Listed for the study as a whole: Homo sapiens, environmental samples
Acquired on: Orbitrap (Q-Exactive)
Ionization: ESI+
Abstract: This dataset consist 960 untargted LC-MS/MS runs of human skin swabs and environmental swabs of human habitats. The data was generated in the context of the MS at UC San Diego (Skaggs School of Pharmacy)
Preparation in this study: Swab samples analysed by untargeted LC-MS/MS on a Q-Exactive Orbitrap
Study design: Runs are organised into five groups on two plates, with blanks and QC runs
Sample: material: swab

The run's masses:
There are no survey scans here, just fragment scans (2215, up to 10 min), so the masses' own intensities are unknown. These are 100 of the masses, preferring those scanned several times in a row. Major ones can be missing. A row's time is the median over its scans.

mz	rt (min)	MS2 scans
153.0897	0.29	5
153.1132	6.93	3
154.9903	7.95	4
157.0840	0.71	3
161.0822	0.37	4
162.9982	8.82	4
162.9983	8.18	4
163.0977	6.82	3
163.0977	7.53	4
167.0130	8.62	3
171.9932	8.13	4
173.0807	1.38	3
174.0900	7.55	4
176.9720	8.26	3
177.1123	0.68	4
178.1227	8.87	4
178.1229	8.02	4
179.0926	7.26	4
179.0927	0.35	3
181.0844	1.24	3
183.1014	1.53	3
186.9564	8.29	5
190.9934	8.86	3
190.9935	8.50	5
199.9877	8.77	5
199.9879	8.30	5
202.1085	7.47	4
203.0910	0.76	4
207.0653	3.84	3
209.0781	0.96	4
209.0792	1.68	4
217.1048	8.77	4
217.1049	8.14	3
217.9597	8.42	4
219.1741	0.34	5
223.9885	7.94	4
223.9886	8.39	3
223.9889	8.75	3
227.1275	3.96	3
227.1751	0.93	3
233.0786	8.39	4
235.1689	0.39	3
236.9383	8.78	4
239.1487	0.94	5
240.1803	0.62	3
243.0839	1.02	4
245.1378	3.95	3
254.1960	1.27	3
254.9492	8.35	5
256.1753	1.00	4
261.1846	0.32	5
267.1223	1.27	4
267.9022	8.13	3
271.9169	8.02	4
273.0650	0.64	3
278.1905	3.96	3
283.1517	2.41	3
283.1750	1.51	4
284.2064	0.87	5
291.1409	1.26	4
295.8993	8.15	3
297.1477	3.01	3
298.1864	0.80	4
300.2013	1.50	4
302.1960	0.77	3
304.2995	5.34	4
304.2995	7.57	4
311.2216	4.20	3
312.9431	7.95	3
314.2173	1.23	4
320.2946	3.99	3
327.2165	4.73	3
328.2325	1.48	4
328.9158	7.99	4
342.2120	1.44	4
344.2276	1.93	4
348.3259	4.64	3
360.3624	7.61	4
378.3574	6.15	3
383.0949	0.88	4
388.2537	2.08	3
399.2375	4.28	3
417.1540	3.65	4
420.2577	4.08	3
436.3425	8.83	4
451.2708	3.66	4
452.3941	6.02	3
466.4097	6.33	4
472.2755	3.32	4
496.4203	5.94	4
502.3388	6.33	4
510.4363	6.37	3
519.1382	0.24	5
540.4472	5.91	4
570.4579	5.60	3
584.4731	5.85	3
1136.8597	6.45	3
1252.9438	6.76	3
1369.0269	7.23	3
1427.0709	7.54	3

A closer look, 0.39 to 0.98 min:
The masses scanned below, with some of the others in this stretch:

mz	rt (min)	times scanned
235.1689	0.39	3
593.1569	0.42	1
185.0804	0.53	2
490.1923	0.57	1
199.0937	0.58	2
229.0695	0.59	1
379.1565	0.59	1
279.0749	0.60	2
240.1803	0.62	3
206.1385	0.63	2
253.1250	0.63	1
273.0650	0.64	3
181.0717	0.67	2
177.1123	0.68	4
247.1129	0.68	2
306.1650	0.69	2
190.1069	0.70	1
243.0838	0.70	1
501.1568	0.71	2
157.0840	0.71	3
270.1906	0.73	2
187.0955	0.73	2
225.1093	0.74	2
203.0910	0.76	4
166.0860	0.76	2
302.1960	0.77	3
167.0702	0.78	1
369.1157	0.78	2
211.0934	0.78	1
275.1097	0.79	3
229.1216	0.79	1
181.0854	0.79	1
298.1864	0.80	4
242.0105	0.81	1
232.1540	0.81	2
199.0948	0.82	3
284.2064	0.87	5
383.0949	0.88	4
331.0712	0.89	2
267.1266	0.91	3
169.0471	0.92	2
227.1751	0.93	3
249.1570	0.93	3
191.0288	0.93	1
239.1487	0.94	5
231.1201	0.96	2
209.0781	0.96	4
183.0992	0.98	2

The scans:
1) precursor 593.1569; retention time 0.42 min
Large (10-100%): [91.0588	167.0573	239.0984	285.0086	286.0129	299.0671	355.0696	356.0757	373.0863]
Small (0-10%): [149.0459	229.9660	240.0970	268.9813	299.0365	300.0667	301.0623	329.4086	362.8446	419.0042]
Likely siloxane background ion.

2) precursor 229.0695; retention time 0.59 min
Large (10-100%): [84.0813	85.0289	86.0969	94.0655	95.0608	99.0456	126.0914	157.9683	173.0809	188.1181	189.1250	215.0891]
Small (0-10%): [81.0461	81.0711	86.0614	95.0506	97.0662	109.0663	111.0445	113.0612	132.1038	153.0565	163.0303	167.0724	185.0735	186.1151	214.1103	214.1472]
Ion formula probably C9H10N4NaO2+. Another ion of the same compound would help confirm this.

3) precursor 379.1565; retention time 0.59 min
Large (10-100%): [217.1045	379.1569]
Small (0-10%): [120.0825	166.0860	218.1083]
Likely formula C14H28O10 ([M+Na]+, ion C14H28NaO10+).
Candidates for C14H28O10 [M+Na]+, with the chance of each: 0.48 OCCOCCOCCOCCOC1OC(CO)C(O)C(O)C1O | 0.52 none of these
Assigned peaks: 217.1045 = C8H18NaO5+ | 379.1569 = C14H28NaO10+ precursor

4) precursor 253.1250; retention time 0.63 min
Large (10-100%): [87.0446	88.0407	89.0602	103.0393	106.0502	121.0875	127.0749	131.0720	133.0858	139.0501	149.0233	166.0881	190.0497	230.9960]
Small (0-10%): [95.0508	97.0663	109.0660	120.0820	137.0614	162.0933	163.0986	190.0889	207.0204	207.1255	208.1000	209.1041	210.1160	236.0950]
Low-mass fragments fit 89.0602 C4H9O2+, 87.0446 C4H7O2+. Often a marker: 89.0602 (polyethylene glycol unit); isomers are possible.

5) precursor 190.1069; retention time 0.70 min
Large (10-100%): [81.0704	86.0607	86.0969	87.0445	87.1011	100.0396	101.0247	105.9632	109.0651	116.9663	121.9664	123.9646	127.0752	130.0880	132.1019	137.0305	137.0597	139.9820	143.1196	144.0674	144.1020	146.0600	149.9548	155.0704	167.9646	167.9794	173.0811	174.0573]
Composition C8H16NO4+; not identified further. Some main peaks are unassigned, so the spectrum may be mixed.

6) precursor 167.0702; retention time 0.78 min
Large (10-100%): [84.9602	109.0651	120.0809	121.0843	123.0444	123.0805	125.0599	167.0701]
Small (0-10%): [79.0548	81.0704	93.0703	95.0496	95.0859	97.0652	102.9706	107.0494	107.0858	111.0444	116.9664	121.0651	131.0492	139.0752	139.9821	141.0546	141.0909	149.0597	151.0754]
Mass differences fit C2H2O to 125.0599, CO2 to 123.0805. Low-mass fragments fit 125.0599 C7H9O2+, 123.0805 C8H11O+, 123.0444 C7H7O2+, 121.0651 C8H9O+, 109.0651 C7H9O+, 107.0858 C8H11+, 97.0652 C6H9O+, 95.0859 C7H11+, 95.0496 C6H7O+, 93.0703 C7H9+, 81.0704 C6H9+, 79.0548 C6H7+.

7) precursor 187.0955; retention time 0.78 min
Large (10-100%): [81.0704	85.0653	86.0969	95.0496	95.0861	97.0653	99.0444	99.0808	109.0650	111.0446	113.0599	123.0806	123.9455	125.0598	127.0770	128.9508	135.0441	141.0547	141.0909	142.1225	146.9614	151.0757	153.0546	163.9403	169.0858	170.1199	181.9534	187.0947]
Mass differences fit H2O to 169.0858, 2 H2O to 151.0757, CH2O2 to 141.0909, CH2O2 + H2O to 123.0806. Low-mass fragments fit 141.0547 C7H9O3+, 125.0598 C7H9O2+, 123.0806 C8H11O+, 113.0599 C6H9O2+, 111.0446 C6H7O2+, 109.0650 C7H9O+, 99.0808 C6H11O+, 99.0444 C5H7O2+, 97.0653 C6H9O+, 95.0861 C7H11+, 95.0496 C6H7O+, 85.0653 C5H9O+, 81.0704 C6H9+.

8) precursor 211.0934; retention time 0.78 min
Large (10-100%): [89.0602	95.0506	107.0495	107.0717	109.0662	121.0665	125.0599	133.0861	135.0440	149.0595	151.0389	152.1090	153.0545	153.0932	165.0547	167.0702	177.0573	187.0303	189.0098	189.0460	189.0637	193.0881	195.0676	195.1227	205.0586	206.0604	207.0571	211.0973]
Low-mass fragments fit 89.0602 C4H9O2+. Often a marker: 89.0602 (polyethylene glycol unit); isomers are possible.

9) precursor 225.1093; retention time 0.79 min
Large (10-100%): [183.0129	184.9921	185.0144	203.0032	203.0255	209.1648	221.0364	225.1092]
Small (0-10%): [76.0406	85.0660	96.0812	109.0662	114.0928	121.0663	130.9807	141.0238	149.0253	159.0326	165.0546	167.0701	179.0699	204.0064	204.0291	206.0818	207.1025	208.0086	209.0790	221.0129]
Ion formula probably C10H18NaO4+. Some main peaks are unassigned, so the spectrum may be mixed.

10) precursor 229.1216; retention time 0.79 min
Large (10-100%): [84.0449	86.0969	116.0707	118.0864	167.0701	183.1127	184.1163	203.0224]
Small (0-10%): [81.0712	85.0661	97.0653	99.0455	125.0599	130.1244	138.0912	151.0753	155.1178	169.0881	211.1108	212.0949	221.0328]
Low-mass fragments fit 97.0653 C6H9O+, 86.0969 C5H12N+. Often a marker: 86.0969 (leucine or isoleucine immonium); isomers are possible.

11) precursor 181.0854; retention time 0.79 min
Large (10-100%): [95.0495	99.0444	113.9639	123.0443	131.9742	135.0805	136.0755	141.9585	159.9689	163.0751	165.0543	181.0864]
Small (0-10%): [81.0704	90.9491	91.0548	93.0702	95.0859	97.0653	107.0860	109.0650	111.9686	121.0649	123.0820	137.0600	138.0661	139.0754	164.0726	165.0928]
Ion formula probably C10H13O3+. Some main peaks are unassigned, so the spectrum may be mixed.

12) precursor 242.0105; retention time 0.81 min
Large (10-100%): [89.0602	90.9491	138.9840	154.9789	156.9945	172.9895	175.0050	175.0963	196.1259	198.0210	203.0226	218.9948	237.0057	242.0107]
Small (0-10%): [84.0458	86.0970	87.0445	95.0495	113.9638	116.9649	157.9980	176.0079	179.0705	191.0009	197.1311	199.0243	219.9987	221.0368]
Reads as iron adduct ion (FeC8H12NO4+).

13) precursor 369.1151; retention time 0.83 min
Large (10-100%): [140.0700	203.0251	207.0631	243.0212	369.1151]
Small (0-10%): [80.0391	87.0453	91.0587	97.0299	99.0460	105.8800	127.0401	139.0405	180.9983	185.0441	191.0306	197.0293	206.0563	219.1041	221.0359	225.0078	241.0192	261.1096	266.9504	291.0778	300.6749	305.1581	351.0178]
Ion formula probably C15H22NaO9+. A better scan would help confirm this.

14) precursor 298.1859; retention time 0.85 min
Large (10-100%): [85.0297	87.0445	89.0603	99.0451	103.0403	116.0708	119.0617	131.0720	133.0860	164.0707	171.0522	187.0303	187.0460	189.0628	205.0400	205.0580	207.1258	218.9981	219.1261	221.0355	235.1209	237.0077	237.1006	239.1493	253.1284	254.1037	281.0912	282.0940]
Composition C12H28NO7+; not identified further. A better scan would help confirm this.

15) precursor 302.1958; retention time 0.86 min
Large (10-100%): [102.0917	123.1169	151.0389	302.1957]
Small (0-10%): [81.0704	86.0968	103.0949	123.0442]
Likely CC1(C)CC(OC(=O)CCC(=O)O)CC(C)(C)N1CCO (C15H27NO5, [M+H]+).
Candidates for C15H27NO5 [M+H]+, with the chance of each: 0.71 CC1(C)CC(OC(=O)CCC(=O)O)CC(C)(C)N1CCO | 0.29 none of these
Assigned peaks: 81.0704 = C6H9+ | 86.0968 = C5H12N+ | 102.0917 = C5H12NO+ | 123.0442 = C7H7O2+ | 123.1169 = C9H15+ | 151.0389 = C8H7O3+ | 302.1957 = C15H28NO5+ precursor

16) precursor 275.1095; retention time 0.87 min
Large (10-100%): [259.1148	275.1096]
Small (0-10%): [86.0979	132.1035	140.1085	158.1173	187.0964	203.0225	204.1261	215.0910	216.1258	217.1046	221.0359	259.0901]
Likely formula C10H20O7 ([M+Na]+, ion C10H20NaO7+).

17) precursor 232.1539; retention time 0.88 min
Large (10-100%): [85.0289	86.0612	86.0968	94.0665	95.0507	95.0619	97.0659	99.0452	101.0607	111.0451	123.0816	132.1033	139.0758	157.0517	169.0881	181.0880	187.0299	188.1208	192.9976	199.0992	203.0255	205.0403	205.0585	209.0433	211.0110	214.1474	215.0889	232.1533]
Ion formula probably C11H22NO4+.

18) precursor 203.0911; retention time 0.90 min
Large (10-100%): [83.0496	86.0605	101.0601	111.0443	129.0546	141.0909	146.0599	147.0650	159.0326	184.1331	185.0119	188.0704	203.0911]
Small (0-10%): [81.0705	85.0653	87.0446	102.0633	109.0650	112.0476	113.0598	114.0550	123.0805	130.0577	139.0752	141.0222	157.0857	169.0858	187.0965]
Ion formula probably C9H15O5+.
Assigned peaks: 81.0705 = C6H9+ | 83.0496 = C5H7O+ | 85.0653 = C5H9O+ | 87.0446 = C4H7O2+ | 101.0601 = C5H9O2+ | 109.0650 = C7H9O+ (C2H6O4 lost) | 111.0443 = C6H7O2+ (C3H8O3 lost) | 113.0598 = C6H9O2+ (C3H6O3 lost) | 123.0805 = C8H11O+ (CH4O4 lost) | 129.0546 = C6H9O3+ (C3H6O2 lost) | 139.0752 = C8H11O2+ (CH2O2 + H2O lost) | 141.0909 = C8H13O2+ (CH2O3 lost) | 147.0650 = C6H11O4+ (C3H4O lost) | 157.0857 = C8H13O3+ (CH2O2 lost) | 203.0911 = C9H15O5+ precursor

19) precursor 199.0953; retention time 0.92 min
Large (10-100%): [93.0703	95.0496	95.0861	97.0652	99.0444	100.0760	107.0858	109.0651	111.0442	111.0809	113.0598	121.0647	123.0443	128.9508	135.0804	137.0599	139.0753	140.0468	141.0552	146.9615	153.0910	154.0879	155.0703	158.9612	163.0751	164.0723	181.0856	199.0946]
Mass differences fit H2O to 181.0856, 2 H2O to 163.0751, C2H4O2 to 139.0753, CH2O2 + H2O to 135.0804. Low-mass fragments fit 155.0703 C8H11O3+, 141.0552 C7H9O3+, 135.0804 C9H11O+, 123.0443 C7H7O2+, 121.0647 C8H9O+, 113.0598 C6H9O2+, 111.0809 C7H11O+, 111.0442 C6H7O2+, 109.0651 C7H9O+, 107.0858 C8H11+, 99.0444 C5H7O2+, 97.0652 C6H9O+, 95.0861 C7H11+, 95.0496 C6H7O+, 93.0703 C7H9+.

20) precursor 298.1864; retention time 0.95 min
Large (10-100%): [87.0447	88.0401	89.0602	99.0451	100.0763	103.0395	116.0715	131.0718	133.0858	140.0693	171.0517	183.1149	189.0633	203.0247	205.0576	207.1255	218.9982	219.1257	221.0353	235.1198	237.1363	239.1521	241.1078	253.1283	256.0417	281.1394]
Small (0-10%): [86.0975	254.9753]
Ion formula probably C12H28NO7+.
Assigned peaks: 87.0447 = C4H7O2+ | 89.0602 = C4H9O2+ | 99.0451 = C5H7O2+ | 103.0395 = C4H7O3+ | 207.1255 = C12H17NO2+• | 253.1283 = C10H21O7+ (C2H7N lost)

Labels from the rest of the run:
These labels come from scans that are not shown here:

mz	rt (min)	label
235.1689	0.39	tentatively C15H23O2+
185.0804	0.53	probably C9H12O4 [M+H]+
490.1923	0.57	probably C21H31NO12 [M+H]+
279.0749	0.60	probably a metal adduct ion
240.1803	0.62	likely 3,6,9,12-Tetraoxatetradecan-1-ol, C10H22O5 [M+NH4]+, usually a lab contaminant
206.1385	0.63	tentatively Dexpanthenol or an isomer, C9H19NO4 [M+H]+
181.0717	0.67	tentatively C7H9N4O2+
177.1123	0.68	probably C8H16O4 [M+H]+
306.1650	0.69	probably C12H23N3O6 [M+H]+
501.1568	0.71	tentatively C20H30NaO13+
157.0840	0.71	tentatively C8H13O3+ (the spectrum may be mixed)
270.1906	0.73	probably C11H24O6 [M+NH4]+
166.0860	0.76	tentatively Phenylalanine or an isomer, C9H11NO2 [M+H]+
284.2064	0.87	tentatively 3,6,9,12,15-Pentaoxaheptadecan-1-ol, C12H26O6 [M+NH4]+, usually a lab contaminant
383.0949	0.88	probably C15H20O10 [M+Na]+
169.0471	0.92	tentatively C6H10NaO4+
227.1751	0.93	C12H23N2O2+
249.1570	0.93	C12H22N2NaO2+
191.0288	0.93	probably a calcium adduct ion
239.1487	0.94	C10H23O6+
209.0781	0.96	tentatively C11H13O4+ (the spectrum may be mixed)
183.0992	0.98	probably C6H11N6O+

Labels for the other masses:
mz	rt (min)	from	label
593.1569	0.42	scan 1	probably a siloxane background ion
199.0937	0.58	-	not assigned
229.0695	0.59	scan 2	tentatively C9H10N4NaO2+
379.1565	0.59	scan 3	probably C14H28O10 [M+Na]+
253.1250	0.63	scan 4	not assigned
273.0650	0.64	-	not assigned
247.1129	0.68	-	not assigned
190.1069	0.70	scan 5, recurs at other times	probably C8H16NO4+ (the spectrum may be mixed) (perhaps background, or a peak's tail)
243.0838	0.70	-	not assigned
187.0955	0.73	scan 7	not assigned
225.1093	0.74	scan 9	tentatively C10H18NaO4+ (the spectrum may be mixed)
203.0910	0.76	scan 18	tentatively C9H15O5+
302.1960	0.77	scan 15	likely CC1(C)CC(OC(=O)CCC(=O)O)CC(C)(C)N1CCO, C15H27NO5 [M+H]+, usually a lab contaminant
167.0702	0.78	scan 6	not assigned
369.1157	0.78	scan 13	tentatively C15H22NaO9+
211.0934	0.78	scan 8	not assigned
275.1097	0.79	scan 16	probably C10H20O7 [M+Na]+
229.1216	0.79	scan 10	not assigned
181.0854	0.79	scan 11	tentatively C10H13O3+ (the spectrum may be mixed)
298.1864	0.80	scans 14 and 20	probably C12H28NO7+
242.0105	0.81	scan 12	probably an iron adduct ion
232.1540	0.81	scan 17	tentatively C11H22NO4+
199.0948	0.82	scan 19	not assigned
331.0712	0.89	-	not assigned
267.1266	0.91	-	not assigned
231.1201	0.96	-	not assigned